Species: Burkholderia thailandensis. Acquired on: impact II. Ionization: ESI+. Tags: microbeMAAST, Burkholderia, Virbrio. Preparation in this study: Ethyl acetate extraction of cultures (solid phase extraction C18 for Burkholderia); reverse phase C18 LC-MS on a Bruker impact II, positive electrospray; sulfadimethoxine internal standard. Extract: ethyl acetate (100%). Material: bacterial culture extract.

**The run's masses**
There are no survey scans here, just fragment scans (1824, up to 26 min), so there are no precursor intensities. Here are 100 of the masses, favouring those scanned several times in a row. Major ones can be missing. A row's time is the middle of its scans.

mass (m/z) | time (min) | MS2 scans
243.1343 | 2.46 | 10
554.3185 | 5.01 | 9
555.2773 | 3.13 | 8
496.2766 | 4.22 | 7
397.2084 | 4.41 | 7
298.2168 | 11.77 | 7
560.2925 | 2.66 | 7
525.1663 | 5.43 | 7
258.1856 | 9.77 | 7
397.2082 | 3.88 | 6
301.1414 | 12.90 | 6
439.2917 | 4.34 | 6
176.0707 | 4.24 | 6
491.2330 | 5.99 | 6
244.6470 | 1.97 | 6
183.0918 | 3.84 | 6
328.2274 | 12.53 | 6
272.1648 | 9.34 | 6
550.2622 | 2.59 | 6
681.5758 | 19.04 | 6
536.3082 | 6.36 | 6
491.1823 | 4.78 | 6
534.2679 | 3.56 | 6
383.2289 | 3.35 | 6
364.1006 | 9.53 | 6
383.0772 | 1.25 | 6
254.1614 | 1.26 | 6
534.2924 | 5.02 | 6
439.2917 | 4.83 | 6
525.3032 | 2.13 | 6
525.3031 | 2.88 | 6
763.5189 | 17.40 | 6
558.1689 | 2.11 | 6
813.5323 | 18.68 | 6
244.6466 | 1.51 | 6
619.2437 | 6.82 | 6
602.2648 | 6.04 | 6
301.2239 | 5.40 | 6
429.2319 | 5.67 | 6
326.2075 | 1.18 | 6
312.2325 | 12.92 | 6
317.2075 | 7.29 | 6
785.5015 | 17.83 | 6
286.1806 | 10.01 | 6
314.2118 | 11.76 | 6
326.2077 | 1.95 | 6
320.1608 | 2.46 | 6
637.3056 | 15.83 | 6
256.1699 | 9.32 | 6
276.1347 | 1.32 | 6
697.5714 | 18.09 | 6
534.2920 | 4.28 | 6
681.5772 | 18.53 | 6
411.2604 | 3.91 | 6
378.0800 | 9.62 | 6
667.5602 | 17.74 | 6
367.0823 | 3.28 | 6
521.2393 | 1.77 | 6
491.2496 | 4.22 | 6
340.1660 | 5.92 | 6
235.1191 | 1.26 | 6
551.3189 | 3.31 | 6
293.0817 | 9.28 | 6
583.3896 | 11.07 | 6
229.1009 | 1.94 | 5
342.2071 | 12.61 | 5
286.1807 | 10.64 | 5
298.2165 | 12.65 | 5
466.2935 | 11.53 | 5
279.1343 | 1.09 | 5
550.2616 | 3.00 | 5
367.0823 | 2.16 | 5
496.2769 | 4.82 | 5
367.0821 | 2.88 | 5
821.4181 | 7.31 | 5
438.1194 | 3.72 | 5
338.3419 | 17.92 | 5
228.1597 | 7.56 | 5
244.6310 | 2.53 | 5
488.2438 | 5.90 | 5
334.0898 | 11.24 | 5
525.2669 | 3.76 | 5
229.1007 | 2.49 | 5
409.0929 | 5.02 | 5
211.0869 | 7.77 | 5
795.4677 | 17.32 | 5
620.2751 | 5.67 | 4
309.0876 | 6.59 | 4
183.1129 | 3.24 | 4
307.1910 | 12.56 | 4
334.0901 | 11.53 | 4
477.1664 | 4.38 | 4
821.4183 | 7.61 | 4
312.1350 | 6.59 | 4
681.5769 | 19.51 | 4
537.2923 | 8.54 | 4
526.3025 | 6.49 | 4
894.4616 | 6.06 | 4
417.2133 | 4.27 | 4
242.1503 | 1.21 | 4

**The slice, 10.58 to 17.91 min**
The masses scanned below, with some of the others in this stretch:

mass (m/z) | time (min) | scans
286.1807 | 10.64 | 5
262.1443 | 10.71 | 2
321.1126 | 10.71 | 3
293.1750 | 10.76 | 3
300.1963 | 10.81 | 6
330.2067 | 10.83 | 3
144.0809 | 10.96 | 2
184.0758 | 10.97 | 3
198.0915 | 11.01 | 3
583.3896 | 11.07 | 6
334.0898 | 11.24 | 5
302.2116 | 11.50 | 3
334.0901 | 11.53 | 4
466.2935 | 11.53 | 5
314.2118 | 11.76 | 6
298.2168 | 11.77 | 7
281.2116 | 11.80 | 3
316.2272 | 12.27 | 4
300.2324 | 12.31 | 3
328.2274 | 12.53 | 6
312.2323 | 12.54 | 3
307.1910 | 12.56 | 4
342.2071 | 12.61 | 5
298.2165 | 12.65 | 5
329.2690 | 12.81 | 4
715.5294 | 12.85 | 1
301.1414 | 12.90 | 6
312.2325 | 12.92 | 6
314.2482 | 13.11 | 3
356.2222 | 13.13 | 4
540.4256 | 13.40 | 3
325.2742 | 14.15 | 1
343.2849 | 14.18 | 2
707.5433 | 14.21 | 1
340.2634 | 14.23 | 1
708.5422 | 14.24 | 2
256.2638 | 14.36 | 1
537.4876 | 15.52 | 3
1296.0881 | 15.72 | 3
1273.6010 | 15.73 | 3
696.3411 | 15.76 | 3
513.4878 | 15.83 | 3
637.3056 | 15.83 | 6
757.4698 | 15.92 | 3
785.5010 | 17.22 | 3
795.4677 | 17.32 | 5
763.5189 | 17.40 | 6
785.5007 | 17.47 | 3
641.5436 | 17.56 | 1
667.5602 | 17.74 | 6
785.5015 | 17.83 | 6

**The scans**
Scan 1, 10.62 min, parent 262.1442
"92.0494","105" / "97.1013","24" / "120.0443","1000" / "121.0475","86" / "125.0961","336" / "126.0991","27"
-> Ion formula C15H20NO3+; adduct and structure open. Class: Benzene and substituted derivatives.
Annotated peaks:
- m/z 92.0494 C6H6N+ loss of C9H14O3
- m/z 120.0443 C7H6NO+ loss of C8H14O2
- m/z 125.0961 C8H13O+ loss of C7H7NO2

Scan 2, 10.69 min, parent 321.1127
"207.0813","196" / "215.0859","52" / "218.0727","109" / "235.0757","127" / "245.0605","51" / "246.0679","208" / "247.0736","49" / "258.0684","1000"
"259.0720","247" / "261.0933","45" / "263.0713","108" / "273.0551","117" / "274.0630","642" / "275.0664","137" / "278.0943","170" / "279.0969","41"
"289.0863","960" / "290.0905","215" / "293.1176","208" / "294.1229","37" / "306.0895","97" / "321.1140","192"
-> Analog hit: Terphenyllin | COc1cc(-c2ccc(O)cc2)c(OC)c(O)c1-c1ccc(O)cc1 | [M+H]+ | delta -18.0106 | -H2O. Ion formula C20H17O4+. The link is tentative.
Annotated peaks:
- m/z 207.0813 C15H11O+ loss of C5H6O3
- m/z 218.0727 C16H10O+•
- m/z 245.0605 C17H9O2+ loss of C3H8O2
- m/z 246.0679 C17H10O2+•
- m/z 258.0684 C18H10O2+•
- m/z 274.0630 C18H10O3+•
- m/z 289.0863 C19H13O3+ loss of CH4O
- m/z 321.1140 precursor

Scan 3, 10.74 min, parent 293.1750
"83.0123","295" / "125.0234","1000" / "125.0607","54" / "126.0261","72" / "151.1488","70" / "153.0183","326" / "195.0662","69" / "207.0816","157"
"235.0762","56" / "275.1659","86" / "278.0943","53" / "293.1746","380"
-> Ion formula C17H25O4+; adduct and structure open.
Annotated peaks:
- m/z 83.0123 C4H3O2+
- m/z 125.0234 C6H5O3+ loss of C11H20O
- m/z 125.0607 C7H9O2+ loss of C10H16O2
- m/z 151.1488 C11H19+ loss of C6H6O4
- m/z 153.0183 C7H5O4+ loss of C10H20
- m/z 293.1746 precursor

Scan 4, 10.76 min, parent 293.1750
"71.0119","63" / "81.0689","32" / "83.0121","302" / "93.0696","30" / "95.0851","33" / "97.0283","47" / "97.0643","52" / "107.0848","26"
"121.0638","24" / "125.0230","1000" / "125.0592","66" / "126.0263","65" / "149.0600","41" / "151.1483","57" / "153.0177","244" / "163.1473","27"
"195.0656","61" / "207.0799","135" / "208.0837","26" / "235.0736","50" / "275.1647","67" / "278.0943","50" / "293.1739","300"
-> Ion formula C17H25O4+; adduct and structure open.
Annotated peaks:
- m/z 71.0119 C3H3O2+
- m/z 83.0121 C4H3O2+
- m/z 97.0283 C5H5O2+ loss of C12H20O2
- m/z 97.0643 C6H9O+ loss of C11H16O3
- m/z 125.0230 C6H5O3+ loss of C11H20O
- m/z 125.0592 C7H9O2+ loss of C10H16O2
- m/z 149.0600 C9H9O2+ loss of C8H16O2
- m/z 151.1483 C11H19+ loss of C6H6O4
- m/z 153.0177 C7H5O4+ loss of C10H20
- m/z 195.0656 C10H11O4+ loss of C7H14
- m/z 275.1647 C17H23O3+ loss of H2O
- m/z 293.1739 precursor

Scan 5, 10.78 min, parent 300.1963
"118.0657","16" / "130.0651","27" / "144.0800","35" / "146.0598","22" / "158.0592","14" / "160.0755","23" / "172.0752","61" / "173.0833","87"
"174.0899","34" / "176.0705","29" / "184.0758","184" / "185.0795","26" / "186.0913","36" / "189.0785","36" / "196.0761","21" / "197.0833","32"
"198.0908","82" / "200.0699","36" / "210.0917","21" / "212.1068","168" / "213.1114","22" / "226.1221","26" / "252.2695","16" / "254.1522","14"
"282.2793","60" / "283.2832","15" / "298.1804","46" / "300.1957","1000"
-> Level 3: C19H25NO2 | [M+H]+ | CCCCCCC=CCc1c(C)c(O)c2ccccc2[n+]1[O-] or isomer.
Annotated peaks:
- m/z 118.0657 C8H8N+ loss of C11H18O2
- m/z 130.0651 C9H8N+ loss of C10H18O2
- m/z 144.0800 C10H10N+ loss of C9H16O2
- m/z 146.0598 C9H8NO+ loss of C10H18O
- m/z 158.0592 C10H8NO+ loss of C9H18O
- m/z 160.0755 C10H10NO+ loss of C9H16O
- m/z 172.0752 C11H10NO+ loss of C8H16O
- m/z 173.0833 C11H11NO+•
- m/z 176.0705 C10H10NO2+ loss of C9H16
- m/z 184.0758 C12H10NO+ loss of C7H16O
- m/z 186.0913 C12H12NO+ loss of C7H14O
- m/z 189.0785 C11H11NO2+•
- m/z 197.0833 C13H11NO+•
- m/z 198.0908 C13H12NO+ loss of C6H14O
- m/z 200.0699 C12H10NO2+ loss of C7H16
- m/z 212.1068 C14H14NO+ loss of C5H12O
- m/z 226.1221 C15H16NO+ loss of C4H10O
- m/z 300.1957 precursor

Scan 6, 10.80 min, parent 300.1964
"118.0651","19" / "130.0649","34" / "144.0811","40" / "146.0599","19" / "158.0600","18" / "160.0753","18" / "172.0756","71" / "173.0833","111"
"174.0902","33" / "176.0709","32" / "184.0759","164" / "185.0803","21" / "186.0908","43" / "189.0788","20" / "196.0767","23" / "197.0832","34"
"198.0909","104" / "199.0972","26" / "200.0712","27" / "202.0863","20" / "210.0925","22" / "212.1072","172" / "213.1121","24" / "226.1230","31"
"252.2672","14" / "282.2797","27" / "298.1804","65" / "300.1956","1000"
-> [M+H]+ of C19H25NO2; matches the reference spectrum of CCCCCCC=CCc1c(C)c(O)c2ccccc2[n+]1[O-].
Annotated peaks:
- m/z 118.0651 C8H8N+ loss of C11H18O2
- m/z 130.0649 C9H8N+ loss of C10H18O2
- m/z 144.0811 C10H10N+ loss of C9H16O2
- m/z 146.0599 C9H8NO+ loss of C10H18O
- m/z 158.0600 C10H8NO+ loss of C9H18O
- m/z 160.0753 C10H10NO+ loss of C9H16O
- m/z 172.0756 C11H10NO+ loss of C8H16O
- m/z 173.0833 C11H11NO+•
- m/z 176.0709 C10H10NO2+ loss of C9H16
- m/z 184.0759 C12H10NO+ loss of C7H16O
- m/z 186.0908 C12H12NO+ loss of C7H14O
- m/z 189.0788 C11H11NO2+•
- m/z 197.0832 C13H11NO+•
- m/z 198.0909 C13H12NO+ loss of C6H14O
- m/z 200.0712 C12H10NO2+ loss of C7H16
- m/z 202.0863 C12H12NO2+ loss of C7H14
- m/z 212.1072 C14H14NO+ loss of C5H12O
- m/z 226.1230 C15H16NO+ loss of C4H10O
- m/z 300.1956 precursor

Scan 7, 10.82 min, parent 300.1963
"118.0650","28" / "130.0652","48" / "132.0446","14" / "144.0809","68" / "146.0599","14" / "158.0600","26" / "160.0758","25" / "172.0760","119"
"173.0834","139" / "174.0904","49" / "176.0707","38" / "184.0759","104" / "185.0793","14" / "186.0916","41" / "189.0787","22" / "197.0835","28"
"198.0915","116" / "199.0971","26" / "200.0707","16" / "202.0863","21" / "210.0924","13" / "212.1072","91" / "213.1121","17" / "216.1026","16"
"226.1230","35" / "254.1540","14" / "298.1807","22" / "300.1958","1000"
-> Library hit: CCCCCCC=CCc1c(C)c(O)c2ccccc2[n+]1[O-]; C19H25NO2; [M+H]+.
Annotated peaks:
- m/z 118.0650 C8H8N+ loss of C11H18O2
- m/z 130.0652 C9H8N+ loss of C10H18O2
- m/z 132.0446 C8H6NO+ loss of C11H20O
- m/z 144.0809 C10H10N+ loss of C9H16O2
- m/z 146.0599 C9H8NO+ loss of C10H18O
- m/z 158.0600 C10H8NO+ loss of C9H18O
- m/z 160.0758 C10H10NO+ loss of C9H16O
- m/z 172.0760 C11H10NO+ loss of C8H16O
- m/z 173.0834 C11H11NO+•
- m/z 174.0904 C11H12NO+ loss of C8H14O
- m/z 176.0707 C10H10NO2+ loss of C9H16
- m/z 184.0759 C12H10NO+ loss of C7H16O
- m/z 186.0916 C12H12NO+ loss of C7H14O
- m/z 189.0787 C11H11NO2+•
- m/z 197.0835 C13H11NO+•
- m/z 198.0915 C13H12NO+ loss of C6H14O
- m/z 200.0707 C12H10NO2+ loss of C7H16
- m/z 202.0863 C12H12NO2+ loss of C7H14
- m/z 212.1072 C14H14NO+ loss of C5H12O
- m/z 216.1026 C13H14NO2+ loss of C6H12
- m/z 226.1230 C15H16NO+ loss of C4H10O
- m/z 254.1540 C17H20NO+ loss of C2H6O
- m/z 300.1958 precursor

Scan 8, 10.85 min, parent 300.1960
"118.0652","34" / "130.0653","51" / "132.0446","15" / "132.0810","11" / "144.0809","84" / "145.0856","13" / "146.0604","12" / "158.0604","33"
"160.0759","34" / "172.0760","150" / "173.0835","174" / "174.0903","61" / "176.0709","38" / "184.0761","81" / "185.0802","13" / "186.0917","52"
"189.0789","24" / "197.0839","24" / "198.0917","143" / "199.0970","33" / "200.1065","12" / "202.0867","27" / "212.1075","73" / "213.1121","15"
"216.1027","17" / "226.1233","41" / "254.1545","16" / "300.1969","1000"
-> [M+H]+ of C19H25NO2; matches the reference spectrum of CCCCCCC=CCc1c(C)c(O)c2ccccc2[n+]1[O-].
Annotated peaks:
- m/z 118.0652 C8H8N+ loss of C11H18O2
- m/z 130.0653 C9H8N+ loss of C10H18O2
- m/z 132.0446 C8H6NO+ loss of C11H20O
- m/z 132.0810 C9H10N+ loss of C10H16O2
- m/z 144.0809 C10H10N+ loss of C9H16O2
- m/z 146.0604 C9H8NO+ loss of C10H18O
- m/z 158.0604 C10H8NO+ loss of C9H18O
- m/z 160.0759 C10H10NO+ loss of C9H16O
- m/z 172.0760 C11H10NO+ loss of C8H16O
- m/z 173.0835 C11H11NO+•
- m/z 174.0903 C11H12NO+ loss of C8H14O
- m/z 176.0709 C10H10NO2+ loss of C9H16
- m/z 184.0761 C12H10NO+ loss of C7H16O
- m/z 186.0917 C12H12NO+ loss of C7H14O
- m/z 189.0789 C11H11NO2+•
- m/z 197.0839 C13H11NO+•
- m/z 198.0917 C13H12NO+ loss of C6H14O
- m/z 200.1065 C13H14NO+ loss of C6H12O
- m/z 202.0867 C12H12NO2+ loss of C7H14
- m/z 212.1075 C14H14NO+ loss of C5H12O
- m/z 216.1027 C13H14NO2+ loss of C6H12
- m/z 226.1233 C15H16NO+ loss of C4H10O
- m/z 254.1545 C17H20NO+ loss of C2H6O
- m/z 300.1969 precursor

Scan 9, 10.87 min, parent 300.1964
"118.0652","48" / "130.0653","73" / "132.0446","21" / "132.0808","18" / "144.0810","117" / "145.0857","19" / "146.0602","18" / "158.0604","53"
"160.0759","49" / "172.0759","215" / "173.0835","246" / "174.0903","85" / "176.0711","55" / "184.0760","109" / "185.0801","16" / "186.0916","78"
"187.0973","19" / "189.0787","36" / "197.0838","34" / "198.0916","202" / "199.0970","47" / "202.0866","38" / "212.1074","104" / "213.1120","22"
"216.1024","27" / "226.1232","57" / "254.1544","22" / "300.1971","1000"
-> C19H25NO2, [M+H]+, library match (level 2). SMILES C(=CCc1c(C)c(O)c2ccccc2[n+]1[O-])CCCCCC.
Annotated peaks:
- m/z 118.0652 C8H8N+ loss of C11H18O2
- m/z 130.0653 C9H8N+ loss of C10H18O2
- m/z 132.0446 C8H6NO+ loss of C11H20O
- m/z 132.0808 C9H10N+ loss of C10H16O2
- m/z 144.0810 C10H10N+ loss of C9H16O2
- m/z 146.0602 C9H8NO+ loss of C10H18O
- m/z 158.0604 C10H8NO+ loss of C9H18O
- m/z 160.0759 C10H10NO+ loss of C9H16O
- m/z 172.0759 C11H10NO+ loss of C8H16O
- m/z 173.0835 C11H11NO+•
- m/z 174.0903 C11H12NO+ loss of C8H14O
- m/z 176.0711 C10H10NO2+ loss of C9H16
- m/z 184.0760 C12H10NO+ loss of C7H16O
- m/z 186.0916 C12H12NO+ loss of C7H14O
- m/z 189.0787 C11H11NO2+•
- m/z 197.0838 C13H11NO+•
- m/z 198.0916 C13H12NO+ loss of C6H14O
- m/z 202.0866 C12H12NO2+ loss of C7H14
- m/z 212.1074 C14H14NO+ loss of C5H12O
- m/z 216.1024 C13H14NO2+ loss of C6H12
- m/z 226.1232 C15H16NO+ loss of C4H10O
- m/z 254.1544 C17H20NO+ loss of C2H6O
- m/z 300.1971 precursor

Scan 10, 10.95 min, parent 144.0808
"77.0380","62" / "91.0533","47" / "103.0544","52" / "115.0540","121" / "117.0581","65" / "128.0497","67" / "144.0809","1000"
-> Ion formula C10H10N+; adduct and structure open. Class: Indoles and derivatives.
Annotated peaks:
- m/z 77.0380 C6H5+ loss of C4H5N
- m/z 91.0533 C7H7+ loss of C3H3N
- m/z 103.0544 C8H7+ loss of C2H3N
- m/z 115.0540 C9H7+ loss of CH3N
- m/z 117.0581 C8H7N+•
- m/z 128.0497 C9H6N+ loss of CH4
- m/z 144.0809 precursor

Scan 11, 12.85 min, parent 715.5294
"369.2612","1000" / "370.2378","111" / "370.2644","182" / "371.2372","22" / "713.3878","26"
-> Tentative formulas, best first: C39H75N2O7S+, score 0.37.

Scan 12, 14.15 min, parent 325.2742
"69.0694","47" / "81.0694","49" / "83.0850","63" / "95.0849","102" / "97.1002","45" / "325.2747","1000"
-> C20H37O3+; most likely C20H36O3 as [M+H]+. No structure assigned.
Annotated peaks:
- m/z 69.0694 C5H9+
- m/z 81.0694 C6H9+
- m/z 83.0850 C6H11+
- m/z 95.0849 C7H11+
- m/z 97.1002 C7H13+
- m/z 325.2747 precursor

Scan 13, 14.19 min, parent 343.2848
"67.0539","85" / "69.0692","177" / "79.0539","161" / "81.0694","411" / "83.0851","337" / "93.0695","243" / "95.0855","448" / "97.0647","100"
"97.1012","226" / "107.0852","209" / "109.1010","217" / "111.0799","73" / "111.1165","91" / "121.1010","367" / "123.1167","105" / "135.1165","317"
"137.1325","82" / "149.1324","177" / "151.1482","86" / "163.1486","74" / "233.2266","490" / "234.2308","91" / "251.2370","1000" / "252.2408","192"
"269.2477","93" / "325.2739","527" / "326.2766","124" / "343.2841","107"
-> [M+H]+ of MG 17:1, C20H38O4.
Annotated peaks:
- m/z 67.0539 C5H7+
- m/z 69.0692 C5H9+
- m/z 79.0539 C6H7+
- m/z 81.0694 C6H9+
- m/z 83.0851 C6H11+
- m/z 93.0695 C7H9+
- m/z 95.0855 C7H11+
- m/z 97.0647 C6H9O+
- m/z 97.1012 C7H13+
- m/z 107.0852 C8H11+
- m/z 109.1010 C8H13+
- m/z 111.0799 C7H11O+
- m/z 111.1165 C8H15+
- m/z 121.1010 C9H13+
- m/z 123.1167 C9H15+
- m/z 135.1165 C10H15+
- m/z 137.1325 C10H17+
- m/z 149.1324 C11H17+
- m/z 151.1482 C11H19+ loss of C9H20O4
- m/z 163.1486 C12H19+
- m/z 233.2266 C17H29+
- m/z 251.2370 C17H31O+ loss of C3H8O3
- m/z 269.2477 C17H33O2+ loss of C3H6O2
- m/z 325.2739 C20H37O3+ loss of H2O
- m/z 343.2841 precursor

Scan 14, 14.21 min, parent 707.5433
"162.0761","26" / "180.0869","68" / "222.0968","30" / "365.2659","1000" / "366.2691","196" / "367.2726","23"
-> Comes out with scan 13, and together they fit one molecule, C20H38O4, as [M+H]+ there and [2M+Na]+ here. That would make the ion C40H76NaO8+.
Annotated peaks:
- m/z 365.2659 C20H38NaO4+

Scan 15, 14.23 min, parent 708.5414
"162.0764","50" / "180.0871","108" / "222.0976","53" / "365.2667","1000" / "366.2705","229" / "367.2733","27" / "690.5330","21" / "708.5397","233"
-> Ion formula C41H74NO8+; adduct and structure open.

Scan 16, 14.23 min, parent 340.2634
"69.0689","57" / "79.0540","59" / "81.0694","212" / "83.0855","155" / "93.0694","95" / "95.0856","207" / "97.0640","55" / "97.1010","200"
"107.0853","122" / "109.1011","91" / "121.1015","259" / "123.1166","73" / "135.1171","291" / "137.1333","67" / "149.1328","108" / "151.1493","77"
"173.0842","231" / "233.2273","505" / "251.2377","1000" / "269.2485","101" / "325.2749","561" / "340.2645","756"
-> [M+H]+ of C23H33NO; a weak lead is 1-methyl-2-[(Z)-tridec-3-enyl]quinolin-4-one, CCCCCCCCCC=CCCc1cc(=O)c2ccccc2n1C or something close to it.
Annotated peaks:
- m/z 69.0689 C5H9+
- m/z 79.0540 C6H7+
- m/z 81.0694 C6H9+
- m/z 83.0855 C6H11+
- m/z 93.0694 C7H9+
- m/z 95.0856 C7H11+
- m/z 97.0640 C6H9O+
- m/z 97.1010 C7H13+
- m/z 107.0853 C8H11+
- m/z 109.1011 C8H13+
- m/z 121.1015 C9H13+
- m/z 123.1166 C9H15+
- m/z 135.1171 C10H15+
- m/z 137.1333 C10H17+
- m/z 149.1328 C11H17+ loss of C12H17NO
- m/z 173.0842 C11H11NO+•
- m/z 233.2273 C17H29+ loss of C6H5NO
- m/z 251.2377 C17H31O+ loss of C6H3N
- m/z 340.2645 precursor

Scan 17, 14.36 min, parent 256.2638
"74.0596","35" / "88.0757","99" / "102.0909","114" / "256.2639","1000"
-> [M+H]+ of C16H33NO; probably Palmitamide, CCCCCCCCCCCCCCCC(N)=O or a near isomer.
Annotated peaks:
- m/z 74.0596 C3H8NO+ loss of C13H26
- m/z 88.0757 C4H10NO+ loss of C12H24
- m/z 102.0909 C5H12NO+ loss of C11H22
- m/z 256.2639 precursor
Ranked candidates for C16H33NO [M+H]+:
- Palmitamide, CCCCCCCCCCCCCCCC(N)=O, p=47%
- N-tetradecylacetamide, CCCCCCCCCCCCCCNC(C)=O, p=12%
- amylamine-C11:0, CCCCCCCCCCC(=O)NCCCCC, p=5%
- N-methylpentadecanamide, CCCCCCCCCCCCCCC(=O)NC, p=5%
- N-dodecylbutanamide, CCCCCCCCCCCCNC(=O)CCC, p=3%
- none of these, p=28%

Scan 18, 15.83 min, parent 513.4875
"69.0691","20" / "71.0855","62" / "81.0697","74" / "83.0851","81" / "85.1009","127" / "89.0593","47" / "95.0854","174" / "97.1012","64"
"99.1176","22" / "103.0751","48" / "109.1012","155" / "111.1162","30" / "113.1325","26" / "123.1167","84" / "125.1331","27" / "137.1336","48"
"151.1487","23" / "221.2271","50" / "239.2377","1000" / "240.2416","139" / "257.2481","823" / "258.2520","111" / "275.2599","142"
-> Ion formula C32H65O4+; adduct and structure open. Class: Fatty Acyls.
Annotated peaks:
- m/z 71.0855 C5H11+
- m/z 81.0697 C6H9+
- m/z 83.0851 C6H11+
- m/z 85.1009 C6H13+
- m/z 95.0854 C7H11+
- m/z 97.1012 C7H13+
- m/z 103.0751 C5H11O2+
- m/z 109.1012 C8H13+
- m/z 123.1167 C9H15+
- m/z 221.2271 C16H29+
- m/z 239.2377 C16H31O+
- m/z 257.2481 C16H33O2+

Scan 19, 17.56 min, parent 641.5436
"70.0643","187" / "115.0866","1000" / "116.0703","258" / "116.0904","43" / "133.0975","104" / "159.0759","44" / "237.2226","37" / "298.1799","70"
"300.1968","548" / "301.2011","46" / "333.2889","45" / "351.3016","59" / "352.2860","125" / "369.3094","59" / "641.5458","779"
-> C37H73N2O6+; most likely C37H72N2O6 as [M+H]+. No structure assigned. Class: Carboxylic acids and derivatives.
Annotated peaks:
- m/z 70.0643 C4H8N+
- m/z 115.0866 C5H11N2O+
- m/z 116.0703 C5H10NO2+
- m/z 133.0975 C5H13N2O2+
- m/z 159.0759 C6H11N2O3+
- m/z 298.1799 C19H24NO2+
- m/z 300.1968 C19H26NO2+
- m/z 333.2889 C21H37N2O+
- m/z 351.3016 C21H39N2O2+
- m/z 352.2860 C24H36N2+•
- m/z 641.5458 precursor

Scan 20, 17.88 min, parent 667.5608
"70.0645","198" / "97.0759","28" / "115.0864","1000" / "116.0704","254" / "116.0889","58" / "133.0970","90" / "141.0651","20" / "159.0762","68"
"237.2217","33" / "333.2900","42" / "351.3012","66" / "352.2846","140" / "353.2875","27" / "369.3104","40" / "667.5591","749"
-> C39H75N2O6+; most likely C39H74N2O6 as [M+H]+. No structure assigned. Class: Carboxylic acids and derivatives.
Annotated peaks:
- m/z 70.0645 C4H8N+
- m/z 115.0864 C5H11N2O+
- m/z 116.0704 C5H10NO2+
- m/z 133.0970 C5H13N2O2+
- m/z 159.0762 C6H11N2O3+
- m/z 333.2900 C21H37N2O+
- m/z 351.3012 C21H39N2O2+
- m/z 352.2846 C21H38NO3+
- m/z 369.3104 C21H41N2O3+
- m/z 667.5591 precursor
Ranked candidates for C39H74N2O6 [M+H]+:
- CCCCCCC=CCCCCCCCC(O)CC(=O)OC(CCCCCCCCCCCCC)CC(=O)NC(CCCN)C(=O)O (in silico), p=11%
- none of these, p=89%

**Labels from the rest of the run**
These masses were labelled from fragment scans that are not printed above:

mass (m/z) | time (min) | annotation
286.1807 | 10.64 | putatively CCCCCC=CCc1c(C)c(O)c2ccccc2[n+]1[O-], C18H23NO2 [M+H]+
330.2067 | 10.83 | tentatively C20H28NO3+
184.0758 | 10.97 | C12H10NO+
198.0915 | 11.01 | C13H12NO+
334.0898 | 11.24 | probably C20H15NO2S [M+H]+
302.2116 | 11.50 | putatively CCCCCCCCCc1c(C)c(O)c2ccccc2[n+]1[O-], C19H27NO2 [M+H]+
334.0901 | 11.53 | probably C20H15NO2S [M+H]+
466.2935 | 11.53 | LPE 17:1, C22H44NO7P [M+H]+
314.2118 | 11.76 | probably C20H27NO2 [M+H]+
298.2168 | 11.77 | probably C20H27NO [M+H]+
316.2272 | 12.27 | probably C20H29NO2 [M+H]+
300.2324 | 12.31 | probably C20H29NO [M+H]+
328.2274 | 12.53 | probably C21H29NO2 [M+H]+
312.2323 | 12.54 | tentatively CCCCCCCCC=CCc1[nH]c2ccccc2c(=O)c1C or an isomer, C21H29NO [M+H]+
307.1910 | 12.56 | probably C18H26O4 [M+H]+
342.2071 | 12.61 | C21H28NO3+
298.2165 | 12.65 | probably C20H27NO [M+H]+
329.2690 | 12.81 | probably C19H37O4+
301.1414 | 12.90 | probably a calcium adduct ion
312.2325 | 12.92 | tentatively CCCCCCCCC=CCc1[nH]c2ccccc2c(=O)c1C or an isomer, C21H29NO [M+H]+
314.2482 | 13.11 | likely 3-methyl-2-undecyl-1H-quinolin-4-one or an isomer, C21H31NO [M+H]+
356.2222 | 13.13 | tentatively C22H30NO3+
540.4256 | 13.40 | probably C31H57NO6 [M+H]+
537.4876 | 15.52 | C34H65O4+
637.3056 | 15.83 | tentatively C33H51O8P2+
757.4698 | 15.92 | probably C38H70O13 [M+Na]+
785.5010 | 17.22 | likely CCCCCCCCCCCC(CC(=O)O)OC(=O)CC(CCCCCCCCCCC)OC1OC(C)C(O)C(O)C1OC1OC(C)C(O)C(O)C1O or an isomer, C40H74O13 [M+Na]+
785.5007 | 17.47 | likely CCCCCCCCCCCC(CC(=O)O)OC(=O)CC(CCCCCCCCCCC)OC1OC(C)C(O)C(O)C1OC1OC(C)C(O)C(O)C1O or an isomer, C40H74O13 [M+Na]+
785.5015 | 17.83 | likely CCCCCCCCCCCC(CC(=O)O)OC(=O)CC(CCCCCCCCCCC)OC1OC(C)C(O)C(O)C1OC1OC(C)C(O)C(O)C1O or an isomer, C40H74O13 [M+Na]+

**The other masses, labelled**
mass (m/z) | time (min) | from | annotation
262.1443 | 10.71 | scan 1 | C15H20NO3+
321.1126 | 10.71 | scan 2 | C20H17O4+
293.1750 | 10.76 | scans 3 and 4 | C17H25O4+
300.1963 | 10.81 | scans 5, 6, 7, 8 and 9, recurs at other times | putatively CCCCCCC=CCc1c(C)c(O)c2ccccc2[n+]1[O-], C19H25NO2 [M+H]+ (perhaps background, or a peak's tail)
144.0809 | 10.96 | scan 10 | C10H10N+
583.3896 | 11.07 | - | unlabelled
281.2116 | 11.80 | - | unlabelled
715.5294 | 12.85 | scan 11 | unlabelled
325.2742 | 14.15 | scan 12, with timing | probably [M+H-H2O]+ of the molecule that gives 343.2849 (MG 17:1)
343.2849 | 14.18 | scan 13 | MG 17:1, C20H38O4 [M+H]+
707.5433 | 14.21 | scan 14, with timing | probably [2M+Na]+ of the molecule that gives 343.2849 (MG 17:1)
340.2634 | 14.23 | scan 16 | tentatively 1-methyl-2-[(Z)-tridec-3-enyl]quinolin-4-one or an isomer, C23H33NO [M+H]+
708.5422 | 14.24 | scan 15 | probably C41H74NO8+
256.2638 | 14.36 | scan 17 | likely Palmitamide or an isomer, C16H33NO [M+H]+, usually a lab contaminant
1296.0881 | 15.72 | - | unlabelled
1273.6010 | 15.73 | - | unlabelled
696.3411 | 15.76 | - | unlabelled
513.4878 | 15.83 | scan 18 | C32H65O4+
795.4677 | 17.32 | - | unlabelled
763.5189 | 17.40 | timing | probably [M+H]+ of the molecule that gives 785.5007 (C40H74O13)
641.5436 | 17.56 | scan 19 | probably C37H72N2O6 [M+H]+
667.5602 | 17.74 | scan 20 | probably C39H74N2O6 [M+H]+

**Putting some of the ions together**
- At 14.18 min, 3 masses probably come from one molecule, MG 17:1 (C20H38O4): 343.2849 [M+H]+, 325.2742 [M+H-H2O]+ and 707.5433 [2M+Na]+.
- At 17.47 min, 2 masses probably come from one molecule, likely CCCCCCCCCCCC(CC(=O)O)OC(=O)CC(CCCCCCCCCCC)OC1OC(C)C(O)C(O)C1OC1OC(C)C(O)C(O)C1O or an isomer (C40H74O13): 785.5007 [M+Na]+ and 763.5189 [M+H]+.